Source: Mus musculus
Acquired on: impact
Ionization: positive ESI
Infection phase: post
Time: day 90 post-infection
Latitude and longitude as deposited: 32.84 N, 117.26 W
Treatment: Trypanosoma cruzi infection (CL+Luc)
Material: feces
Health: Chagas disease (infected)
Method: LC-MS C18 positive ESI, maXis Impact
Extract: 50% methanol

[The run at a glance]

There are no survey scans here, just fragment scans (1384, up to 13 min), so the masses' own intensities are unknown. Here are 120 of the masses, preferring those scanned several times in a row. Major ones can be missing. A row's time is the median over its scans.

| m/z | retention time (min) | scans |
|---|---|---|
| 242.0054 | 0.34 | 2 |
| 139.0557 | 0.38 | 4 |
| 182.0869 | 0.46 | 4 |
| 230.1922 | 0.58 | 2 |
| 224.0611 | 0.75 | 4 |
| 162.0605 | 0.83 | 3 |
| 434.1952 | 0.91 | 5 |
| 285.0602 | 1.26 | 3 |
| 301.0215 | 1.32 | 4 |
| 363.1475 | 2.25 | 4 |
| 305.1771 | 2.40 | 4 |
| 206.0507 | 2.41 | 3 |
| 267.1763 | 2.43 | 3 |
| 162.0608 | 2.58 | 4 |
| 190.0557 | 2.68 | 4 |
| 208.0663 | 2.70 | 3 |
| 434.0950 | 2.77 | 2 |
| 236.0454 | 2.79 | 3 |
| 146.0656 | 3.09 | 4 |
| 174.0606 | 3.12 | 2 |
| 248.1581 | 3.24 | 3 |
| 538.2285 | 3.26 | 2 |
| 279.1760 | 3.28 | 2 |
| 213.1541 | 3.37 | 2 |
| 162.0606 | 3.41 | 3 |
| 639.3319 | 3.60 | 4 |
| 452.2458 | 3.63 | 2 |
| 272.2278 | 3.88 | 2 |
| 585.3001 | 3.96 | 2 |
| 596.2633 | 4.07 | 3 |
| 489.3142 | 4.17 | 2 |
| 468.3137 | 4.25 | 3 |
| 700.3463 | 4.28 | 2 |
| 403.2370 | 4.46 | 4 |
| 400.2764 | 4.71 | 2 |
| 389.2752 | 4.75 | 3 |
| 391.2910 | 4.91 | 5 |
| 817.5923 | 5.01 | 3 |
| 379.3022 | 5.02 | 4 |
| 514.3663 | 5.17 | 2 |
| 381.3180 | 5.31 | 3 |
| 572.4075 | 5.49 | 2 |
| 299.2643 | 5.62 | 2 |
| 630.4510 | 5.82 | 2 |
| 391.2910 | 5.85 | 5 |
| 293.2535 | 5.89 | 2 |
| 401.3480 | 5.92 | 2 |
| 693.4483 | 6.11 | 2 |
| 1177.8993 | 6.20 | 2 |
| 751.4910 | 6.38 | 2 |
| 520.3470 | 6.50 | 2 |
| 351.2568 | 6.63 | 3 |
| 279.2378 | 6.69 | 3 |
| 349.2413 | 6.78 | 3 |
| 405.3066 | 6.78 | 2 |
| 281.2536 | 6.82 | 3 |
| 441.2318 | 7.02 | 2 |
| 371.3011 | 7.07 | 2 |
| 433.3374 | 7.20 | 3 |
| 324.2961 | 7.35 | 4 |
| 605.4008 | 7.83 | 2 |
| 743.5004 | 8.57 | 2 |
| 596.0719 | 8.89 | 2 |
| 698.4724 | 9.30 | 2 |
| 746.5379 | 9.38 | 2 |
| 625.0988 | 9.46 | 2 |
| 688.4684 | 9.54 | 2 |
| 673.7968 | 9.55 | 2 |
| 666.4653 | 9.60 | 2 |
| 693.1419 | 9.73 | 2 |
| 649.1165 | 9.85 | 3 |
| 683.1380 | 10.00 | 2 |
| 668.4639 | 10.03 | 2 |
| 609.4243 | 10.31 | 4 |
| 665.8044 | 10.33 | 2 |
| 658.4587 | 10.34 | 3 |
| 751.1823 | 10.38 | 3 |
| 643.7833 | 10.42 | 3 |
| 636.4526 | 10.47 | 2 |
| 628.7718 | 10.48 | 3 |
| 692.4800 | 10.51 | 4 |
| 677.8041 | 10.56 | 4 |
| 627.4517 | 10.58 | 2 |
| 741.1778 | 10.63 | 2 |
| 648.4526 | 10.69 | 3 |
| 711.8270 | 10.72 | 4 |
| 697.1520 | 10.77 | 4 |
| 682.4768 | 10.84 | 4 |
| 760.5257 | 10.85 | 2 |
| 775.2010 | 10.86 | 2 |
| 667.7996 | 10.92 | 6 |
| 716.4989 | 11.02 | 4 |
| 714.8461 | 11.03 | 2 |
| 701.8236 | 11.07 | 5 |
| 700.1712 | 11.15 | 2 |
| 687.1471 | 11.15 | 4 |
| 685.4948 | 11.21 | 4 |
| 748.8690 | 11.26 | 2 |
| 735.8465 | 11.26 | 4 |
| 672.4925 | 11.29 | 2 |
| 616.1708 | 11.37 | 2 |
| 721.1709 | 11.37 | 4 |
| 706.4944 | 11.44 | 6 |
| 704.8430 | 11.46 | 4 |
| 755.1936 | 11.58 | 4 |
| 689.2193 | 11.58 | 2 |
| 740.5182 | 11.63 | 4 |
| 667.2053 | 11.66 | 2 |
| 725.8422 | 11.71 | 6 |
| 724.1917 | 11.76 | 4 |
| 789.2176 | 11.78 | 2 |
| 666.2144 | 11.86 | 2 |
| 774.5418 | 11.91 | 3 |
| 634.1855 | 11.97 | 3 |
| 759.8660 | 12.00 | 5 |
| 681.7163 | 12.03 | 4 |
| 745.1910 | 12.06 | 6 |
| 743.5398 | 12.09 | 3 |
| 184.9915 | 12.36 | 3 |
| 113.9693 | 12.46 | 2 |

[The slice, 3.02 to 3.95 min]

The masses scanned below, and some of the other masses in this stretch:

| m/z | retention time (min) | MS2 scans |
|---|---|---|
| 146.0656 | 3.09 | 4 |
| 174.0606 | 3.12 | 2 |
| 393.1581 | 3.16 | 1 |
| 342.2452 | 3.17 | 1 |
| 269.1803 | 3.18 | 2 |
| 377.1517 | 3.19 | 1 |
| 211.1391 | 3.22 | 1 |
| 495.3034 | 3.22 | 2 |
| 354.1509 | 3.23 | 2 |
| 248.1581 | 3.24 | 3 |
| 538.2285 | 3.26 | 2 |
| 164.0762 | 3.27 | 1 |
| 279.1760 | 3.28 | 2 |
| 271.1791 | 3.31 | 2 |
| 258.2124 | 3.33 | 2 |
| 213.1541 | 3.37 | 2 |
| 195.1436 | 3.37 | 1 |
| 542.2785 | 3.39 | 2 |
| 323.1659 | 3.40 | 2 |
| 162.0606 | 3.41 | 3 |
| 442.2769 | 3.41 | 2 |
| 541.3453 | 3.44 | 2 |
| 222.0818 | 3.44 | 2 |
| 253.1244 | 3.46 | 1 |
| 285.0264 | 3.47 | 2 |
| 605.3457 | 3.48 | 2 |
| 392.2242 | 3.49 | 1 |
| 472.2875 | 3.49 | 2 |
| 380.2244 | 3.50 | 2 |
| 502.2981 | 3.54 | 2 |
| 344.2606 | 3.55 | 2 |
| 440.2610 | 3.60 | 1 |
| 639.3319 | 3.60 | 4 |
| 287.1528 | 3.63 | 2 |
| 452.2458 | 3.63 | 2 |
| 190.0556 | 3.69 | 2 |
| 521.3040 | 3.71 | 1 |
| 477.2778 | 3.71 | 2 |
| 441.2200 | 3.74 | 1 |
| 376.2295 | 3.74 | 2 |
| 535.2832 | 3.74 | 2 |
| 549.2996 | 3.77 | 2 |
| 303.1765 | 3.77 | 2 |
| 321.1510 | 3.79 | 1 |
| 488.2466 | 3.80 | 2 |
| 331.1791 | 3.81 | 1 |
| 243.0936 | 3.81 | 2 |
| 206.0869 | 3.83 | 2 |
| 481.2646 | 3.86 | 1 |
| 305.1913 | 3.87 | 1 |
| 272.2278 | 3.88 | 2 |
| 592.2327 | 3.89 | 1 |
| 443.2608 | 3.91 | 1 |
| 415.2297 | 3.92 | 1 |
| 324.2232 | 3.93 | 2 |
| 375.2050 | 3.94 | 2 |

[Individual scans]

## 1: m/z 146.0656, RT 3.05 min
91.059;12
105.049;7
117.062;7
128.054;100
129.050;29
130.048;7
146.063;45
Ion C6H12NOS+, likely [M+H]+ of C6H11NOS; structure open. (p = 0.88).
Annotated peaks:
146.063: C6H12NOS+ precursor
128.054: C6H10NS+
91.059: C4H11S+

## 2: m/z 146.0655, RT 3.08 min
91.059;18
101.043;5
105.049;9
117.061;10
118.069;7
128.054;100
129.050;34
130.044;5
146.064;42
Ion C6H12NOS+, likely [M+H]+ of C6H11NOS; structure open. This scan alone may not settle the call. (p = 0.78).
Annotated peaks:
146.064: C6H12NOS+ precursor
128.054: C6H10NS+
118.069: C5H12NS+
101.043: C5H9S+
91.059: C4H11S+

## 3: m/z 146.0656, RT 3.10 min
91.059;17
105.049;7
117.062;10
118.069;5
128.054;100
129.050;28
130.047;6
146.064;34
Ion C6H12NOS+, likely [M+H]+ of C6H11NOS; structure open. (p = 0.88).
Annotated peaks:
146.064: C6H12NOS+ precursor
128.054: C6H10NS+
118.069: C5H12NS+
91.059: C4H11S+

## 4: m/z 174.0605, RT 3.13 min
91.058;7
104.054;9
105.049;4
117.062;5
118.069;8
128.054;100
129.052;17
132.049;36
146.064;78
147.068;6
Tentative composition C7H12NO2S+. (p = 0.51).
Candidates for C7H13NO3S [M+H-H2O]+, with the chance of each:
N-acetyl-dl-methionine, CSCCC(NC(C)=O)C(=O)O (0.21)
not listed (0.79)
Annotated peaks:
146.064: C6H12NOS+
132.049: C5H10NOS+
128.054: C6H10NS+
118.069: C5H12NS+
104.054: C4H10NS+
91.058: C4H11S+

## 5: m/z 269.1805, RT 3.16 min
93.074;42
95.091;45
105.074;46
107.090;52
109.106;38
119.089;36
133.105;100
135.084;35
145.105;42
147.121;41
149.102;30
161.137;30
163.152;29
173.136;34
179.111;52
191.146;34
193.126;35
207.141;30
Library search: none. No confident formula.

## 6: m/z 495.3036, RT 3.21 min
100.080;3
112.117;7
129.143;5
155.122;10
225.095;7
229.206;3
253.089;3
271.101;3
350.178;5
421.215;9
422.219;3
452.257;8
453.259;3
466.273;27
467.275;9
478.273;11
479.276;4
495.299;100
Ion C28H39N4O4+, likely [M+H]+ of C28H38N4O4; structure open. (p = 0.77). Likely class: Macrolactams.
Candidates for C28H38N4O4 [M+H]+, with the chance of each:
O=C1CC2NCCCNCCCCN(CCCN1)C(=O)CCc1ccc(O)c(c1)Oc1ccc2cc1 (in silico) (0.17)
not listed (0.83)
Annotated peaks:
495.299: C28H39N4O4+ precursor
478.273: C28H36N3O4+
466.273: C27H36N3O4+
452.257: C26H34N3O4+
421.215: C25H29N2O4+
350.178: C22H24NO3+
253.089: C16H13O3+

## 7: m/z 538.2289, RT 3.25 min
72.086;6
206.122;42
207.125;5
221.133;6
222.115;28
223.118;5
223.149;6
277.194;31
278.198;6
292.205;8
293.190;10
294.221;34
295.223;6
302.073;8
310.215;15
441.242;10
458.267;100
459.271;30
Tentative composition C25H36N3O8S+. This scan alone may not settle the call. (p = 0.63).
Annotated peaks:
458.267: C25H36N3O5+
441.242: C25H33N2O5+
206.122: C9H20NO2S+

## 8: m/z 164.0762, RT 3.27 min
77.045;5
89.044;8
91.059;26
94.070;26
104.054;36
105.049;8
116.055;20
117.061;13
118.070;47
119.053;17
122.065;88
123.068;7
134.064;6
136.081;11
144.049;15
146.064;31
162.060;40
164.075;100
The ion is C6H14NO2S+. (p = 0.90).
Annotated peaks:
164.075: C6H14NO2S+ precursor
146.064: C6H12NOS+
136.081: C5H14NOS+
134.064: C5H12NOS+
122.065: C4H12NOS+
119.053: C5H11OS+
118.070: C5H12NS+
116.055: C5H10NS+
104.054: C4H10NS+
91.059: C4H11S+
89.044: C4H9S+

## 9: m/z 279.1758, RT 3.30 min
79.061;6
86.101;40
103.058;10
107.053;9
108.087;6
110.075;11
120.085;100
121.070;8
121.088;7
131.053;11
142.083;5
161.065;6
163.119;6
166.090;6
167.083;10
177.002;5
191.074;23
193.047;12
Tentative composition C20H23O+. May be an in-source fragment. Much of the strong signal is not assigned to this ion.

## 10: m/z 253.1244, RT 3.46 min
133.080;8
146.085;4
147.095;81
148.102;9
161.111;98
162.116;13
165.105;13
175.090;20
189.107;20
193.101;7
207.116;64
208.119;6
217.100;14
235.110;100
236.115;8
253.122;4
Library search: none. Ranked ion formulas (unconfirmed): C9H21N2O4S+ 0.24. Mass differences fit CH2O2 + H2O to 189.107.

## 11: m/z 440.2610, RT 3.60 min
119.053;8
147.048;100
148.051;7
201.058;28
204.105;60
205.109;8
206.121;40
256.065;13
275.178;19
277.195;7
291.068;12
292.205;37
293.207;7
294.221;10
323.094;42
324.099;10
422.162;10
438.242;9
Tentative composition C25H34N3O4+. This scan alone may not settle the call. Much of the strong signal is not assigned to this ion.

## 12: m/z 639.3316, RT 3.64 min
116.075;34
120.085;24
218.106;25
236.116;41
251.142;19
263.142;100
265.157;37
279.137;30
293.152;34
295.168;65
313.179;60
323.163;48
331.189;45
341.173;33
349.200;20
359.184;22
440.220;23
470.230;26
Tentative composition C30H47N4O11+. This scan alone may not settle the call. (p = 0.67).
Candidates for C30H46N4O11 [M+H]+, with the chance of each:
CC(C)CC(NC(=O)C(NCC(=O)C(O)C(O)C(O)CO)C(C)O)C(=O)NC(Cc1ccccc1)C(=O)N1CCCC1C(=O)O (in silico) (0.06)
CCC(C)C(NC(=O)C(NCC(=O)C(O)C(O)C(O)CO)C(C)O)C(=O)NC(Cc1ccccc1)C(=O)N1CCCC1C(=O)O (in silico) (0.05)
not listed (0.89)
Annotated peaks:
341.173: C16H25N2O6+
331.189: C15H27N2O6+
323.163: C16H23N2O5+
313.179: C15H25N2O5+
295.168: C15H23N2O4+
293.152: C15H21N2O4+
265.157: C14H21N2O3+
263.142: C14H19N2O3+
251.142: C13H19N2O3+
236.116: C9H18NO6+

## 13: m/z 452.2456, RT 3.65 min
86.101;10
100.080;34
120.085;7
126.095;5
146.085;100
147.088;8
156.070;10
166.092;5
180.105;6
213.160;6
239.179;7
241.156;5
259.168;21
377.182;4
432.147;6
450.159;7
Ion C22H34N3O7+, likely [M+H]+ of C22H33N3O7; structure open. (p = 0.79). Likely class: Carboxylic acids and derivatives. This scan alone may not settle the call.
Annotated peaks:
259.168: C12H23N2O4+
241.156: C12H21N2O3+
213.160: C11H21N2O2+
180.105: C10H14NO2+

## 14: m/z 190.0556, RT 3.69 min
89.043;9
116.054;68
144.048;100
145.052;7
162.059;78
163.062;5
Ion C7H12NO3S+, likely [M+H]+ of C7H11NO3S; structure open. (p = 0.89). Likely class: Carboxylic acids and derivatives.
Annotated peaks:
162.059: C6H12NO2S+
144.048: C6H10NOS+
116.054: C5H10NS+
89.043: C4H9S+

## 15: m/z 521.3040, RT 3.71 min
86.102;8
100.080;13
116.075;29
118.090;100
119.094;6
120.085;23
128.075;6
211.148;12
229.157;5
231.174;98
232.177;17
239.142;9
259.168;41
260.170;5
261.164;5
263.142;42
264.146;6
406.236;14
Ion C26H41N4O7+, likely [M+H]+ of C26H40N4O7; structure open. This scan alone may not settle the call. (p = 0.82).
Annotated peaks:
406.236: C21H32N3O5+
261.164: C20H21+
259.168: C12H23N2O4+
231.174: C11H23N2O3+
229.157: C11H21N2O3+
211.148: C16H19+

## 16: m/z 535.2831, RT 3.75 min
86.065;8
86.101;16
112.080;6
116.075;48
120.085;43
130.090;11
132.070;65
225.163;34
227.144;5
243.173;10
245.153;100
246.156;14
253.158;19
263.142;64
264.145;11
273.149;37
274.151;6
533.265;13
Tentative composition C26H39N4O8+. This scan alone may not settle the call. (p = 0.69).
Annotated peaks:
253.158: C13H21N2O3+
243.173: C12H23N2O3+
227.144: C16H19O+

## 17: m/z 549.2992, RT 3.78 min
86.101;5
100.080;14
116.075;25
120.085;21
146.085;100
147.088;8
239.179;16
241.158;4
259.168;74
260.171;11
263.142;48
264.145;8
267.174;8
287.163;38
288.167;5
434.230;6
Tentative composition C27H41N4O8+. (p = 0.63).
Annotated peaks:
434.230: C22H32N3O6+
287.163: C13H23N2O5+
263.142: C14H19N2O3+
259.168: C12H23N2O4+

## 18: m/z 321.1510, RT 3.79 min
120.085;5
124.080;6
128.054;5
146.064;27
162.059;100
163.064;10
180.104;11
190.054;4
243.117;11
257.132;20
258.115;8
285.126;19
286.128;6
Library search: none. Ranked ion formulas (unconfirmed): C13H25N2O5S+ 0.22.

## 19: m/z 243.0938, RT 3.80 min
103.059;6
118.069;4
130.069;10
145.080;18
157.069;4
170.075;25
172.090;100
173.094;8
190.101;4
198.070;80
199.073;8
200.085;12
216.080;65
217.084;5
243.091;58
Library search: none. Ranked ion formulas (unconfirmed): C9H15N4O2S+ 0.29.

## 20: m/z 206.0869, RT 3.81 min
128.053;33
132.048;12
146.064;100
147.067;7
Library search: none. Ranked ion formulas (unconfirmed): C8H16NO3S+ 0.71. Assuming C8H16NO3S+: fragment formulas: 146.064 C6H12NOS+, 132.048 C5H10NOS+, 128.053 C6H10NS+.

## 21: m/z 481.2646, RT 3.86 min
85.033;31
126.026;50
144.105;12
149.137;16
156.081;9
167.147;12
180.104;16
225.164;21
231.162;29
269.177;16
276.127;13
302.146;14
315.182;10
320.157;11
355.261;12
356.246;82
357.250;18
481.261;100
Tentative composition C21H41N2O8S+. This scan alone may not settle the call. (p = 0.64).
Candidates for C21H40N2O8S [M+H]+, with the chance of each:
C[N+](C)(C)CC(CC(=O)[O-])OC(=O)CCCCCCCCCCC(=O)NCCS(=O)(=O)O (in silico) (0.12)
not listed (0.88)
Annotated peaks:
481.261: C21H41N2O8S+ precursor
356.246: C19H34NO5+
355.261: C19H35N2O4+
320.157: C14H26NO5S+
302.146: C14H24NO4S+
276.127: C12H22NO4S+
269.177: C15H25O4+
225.164: C17H21+
180.104: C10H14NO2+
156.081: C11H10N+

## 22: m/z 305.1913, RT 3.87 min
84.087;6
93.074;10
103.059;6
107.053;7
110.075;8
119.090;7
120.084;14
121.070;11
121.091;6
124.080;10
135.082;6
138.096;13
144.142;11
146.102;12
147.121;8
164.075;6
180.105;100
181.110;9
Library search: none. Ranked ion formulas (unconfirmed): C14H29N2O3S+ 0.15.

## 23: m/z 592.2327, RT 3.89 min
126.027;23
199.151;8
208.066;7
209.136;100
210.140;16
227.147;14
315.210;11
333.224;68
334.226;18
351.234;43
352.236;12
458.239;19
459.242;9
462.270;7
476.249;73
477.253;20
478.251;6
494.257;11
Tentative composition C26H42NO10S2+. This scan alone may not settle the call. (p = 0.54).
Annotated peaks:
462.270: C22H40NO9+
351.234: C24H31O2+
315.210: C24H27+
227.147: C13H23OS+
209.136: C13H21S+
208.066: C7H14NO4S+

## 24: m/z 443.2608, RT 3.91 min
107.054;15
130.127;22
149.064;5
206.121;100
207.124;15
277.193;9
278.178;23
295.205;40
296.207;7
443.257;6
Tentative composition C25H35N2O5+. This scan alone may not settle the call. Much of the strong signal is not assigned to this ion.

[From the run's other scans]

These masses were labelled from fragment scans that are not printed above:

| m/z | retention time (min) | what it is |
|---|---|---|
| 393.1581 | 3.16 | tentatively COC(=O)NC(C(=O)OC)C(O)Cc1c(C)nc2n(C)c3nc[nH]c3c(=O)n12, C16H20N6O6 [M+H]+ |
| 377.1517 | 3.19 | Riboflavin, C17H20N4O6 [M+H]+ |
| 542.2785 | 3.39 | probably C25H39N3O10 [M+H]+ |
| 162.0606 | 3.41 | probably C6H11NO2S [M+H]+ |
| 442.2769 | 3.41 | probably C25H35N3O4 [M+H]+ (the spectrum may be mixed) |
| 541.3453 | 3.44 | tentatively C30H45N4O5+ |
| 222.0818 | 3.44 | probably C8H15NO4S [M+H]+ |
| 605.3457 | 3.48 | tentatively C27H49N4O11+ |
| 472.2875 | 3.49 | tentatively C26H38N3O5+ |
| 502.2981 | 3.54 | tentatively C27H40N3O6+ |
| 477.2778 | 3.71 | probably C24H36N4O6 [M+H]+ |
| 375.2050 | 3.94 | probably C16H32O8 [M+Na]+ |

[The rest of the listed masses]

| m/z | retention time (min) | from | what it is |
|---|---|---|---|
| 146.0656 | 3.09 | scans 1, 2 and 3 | probably C6H11NOS [M+H]+ |
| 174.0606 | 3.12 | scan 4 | tentatively C7H12NO2S+ |
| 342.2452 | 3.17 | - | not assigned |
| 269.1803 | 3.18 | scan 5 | not assigned |
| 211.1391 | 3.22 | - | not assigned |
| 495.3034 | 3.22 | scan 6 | probably C28H38N4O4 [M+H]+ |
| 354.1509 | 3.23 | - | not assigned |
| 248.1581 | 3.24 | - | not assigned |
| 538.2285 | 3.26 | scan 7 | tentatively C25H36N3O8S+ |
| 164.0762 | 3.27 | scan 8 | C6H14NO2S+ |
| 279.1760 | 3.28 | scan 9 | tentatively C20H23O+ (the spectrum may be mixed) |
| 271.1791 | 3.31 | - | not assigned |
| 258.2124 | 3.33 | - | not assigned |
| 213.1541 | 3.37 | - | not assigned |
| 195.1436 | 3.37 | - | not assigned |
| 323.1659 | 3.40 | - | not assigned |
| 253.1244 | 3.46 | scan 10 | not assigned |
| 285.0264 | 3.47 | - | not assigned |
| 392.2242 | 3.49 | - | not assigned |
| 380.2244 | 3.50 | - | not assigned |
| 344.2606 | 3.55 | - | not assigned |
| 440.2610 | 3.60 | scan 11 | tentatively C25H34N3O4+ (the spectrum may be mixed) |
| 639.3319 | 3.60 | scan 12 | tentatively C30H47N4O11+ |
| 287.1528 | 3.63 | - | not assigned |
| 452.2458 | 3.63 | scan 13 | probably C22H33N3O7 [M+H]+ |
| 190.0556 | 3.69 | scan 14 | probably C7H11NO3S [M+H]+ |
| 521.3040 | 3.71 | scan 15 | probably C26H40N4O7 [M+H]+ |
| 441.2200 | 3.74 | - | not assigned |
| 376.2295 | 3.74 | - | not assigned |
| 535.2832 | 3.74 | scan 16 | tentatively C26H39N4O8+ |
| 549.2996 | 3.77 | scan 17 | tentatively C27H41N4O8+ |
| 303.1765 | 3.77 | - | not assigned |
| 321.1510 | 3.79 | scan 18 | not assigned |
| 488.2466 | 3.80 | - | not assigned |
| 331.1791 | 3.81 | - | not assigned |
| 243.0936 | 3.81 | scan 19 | not assigned |
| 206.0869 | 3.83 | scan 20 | not assigned |
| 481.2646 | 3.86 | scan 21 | tentatively C21H41N2O8S+ |
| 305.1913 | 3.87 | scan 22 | not assigned |
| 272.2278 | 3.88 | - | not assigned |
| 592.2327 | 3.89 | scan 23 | tentatively C26H42NO10S2+ |
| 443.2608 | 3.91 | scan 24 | tentatively C25H35N2O5+ (the spectrum may be mixed) |
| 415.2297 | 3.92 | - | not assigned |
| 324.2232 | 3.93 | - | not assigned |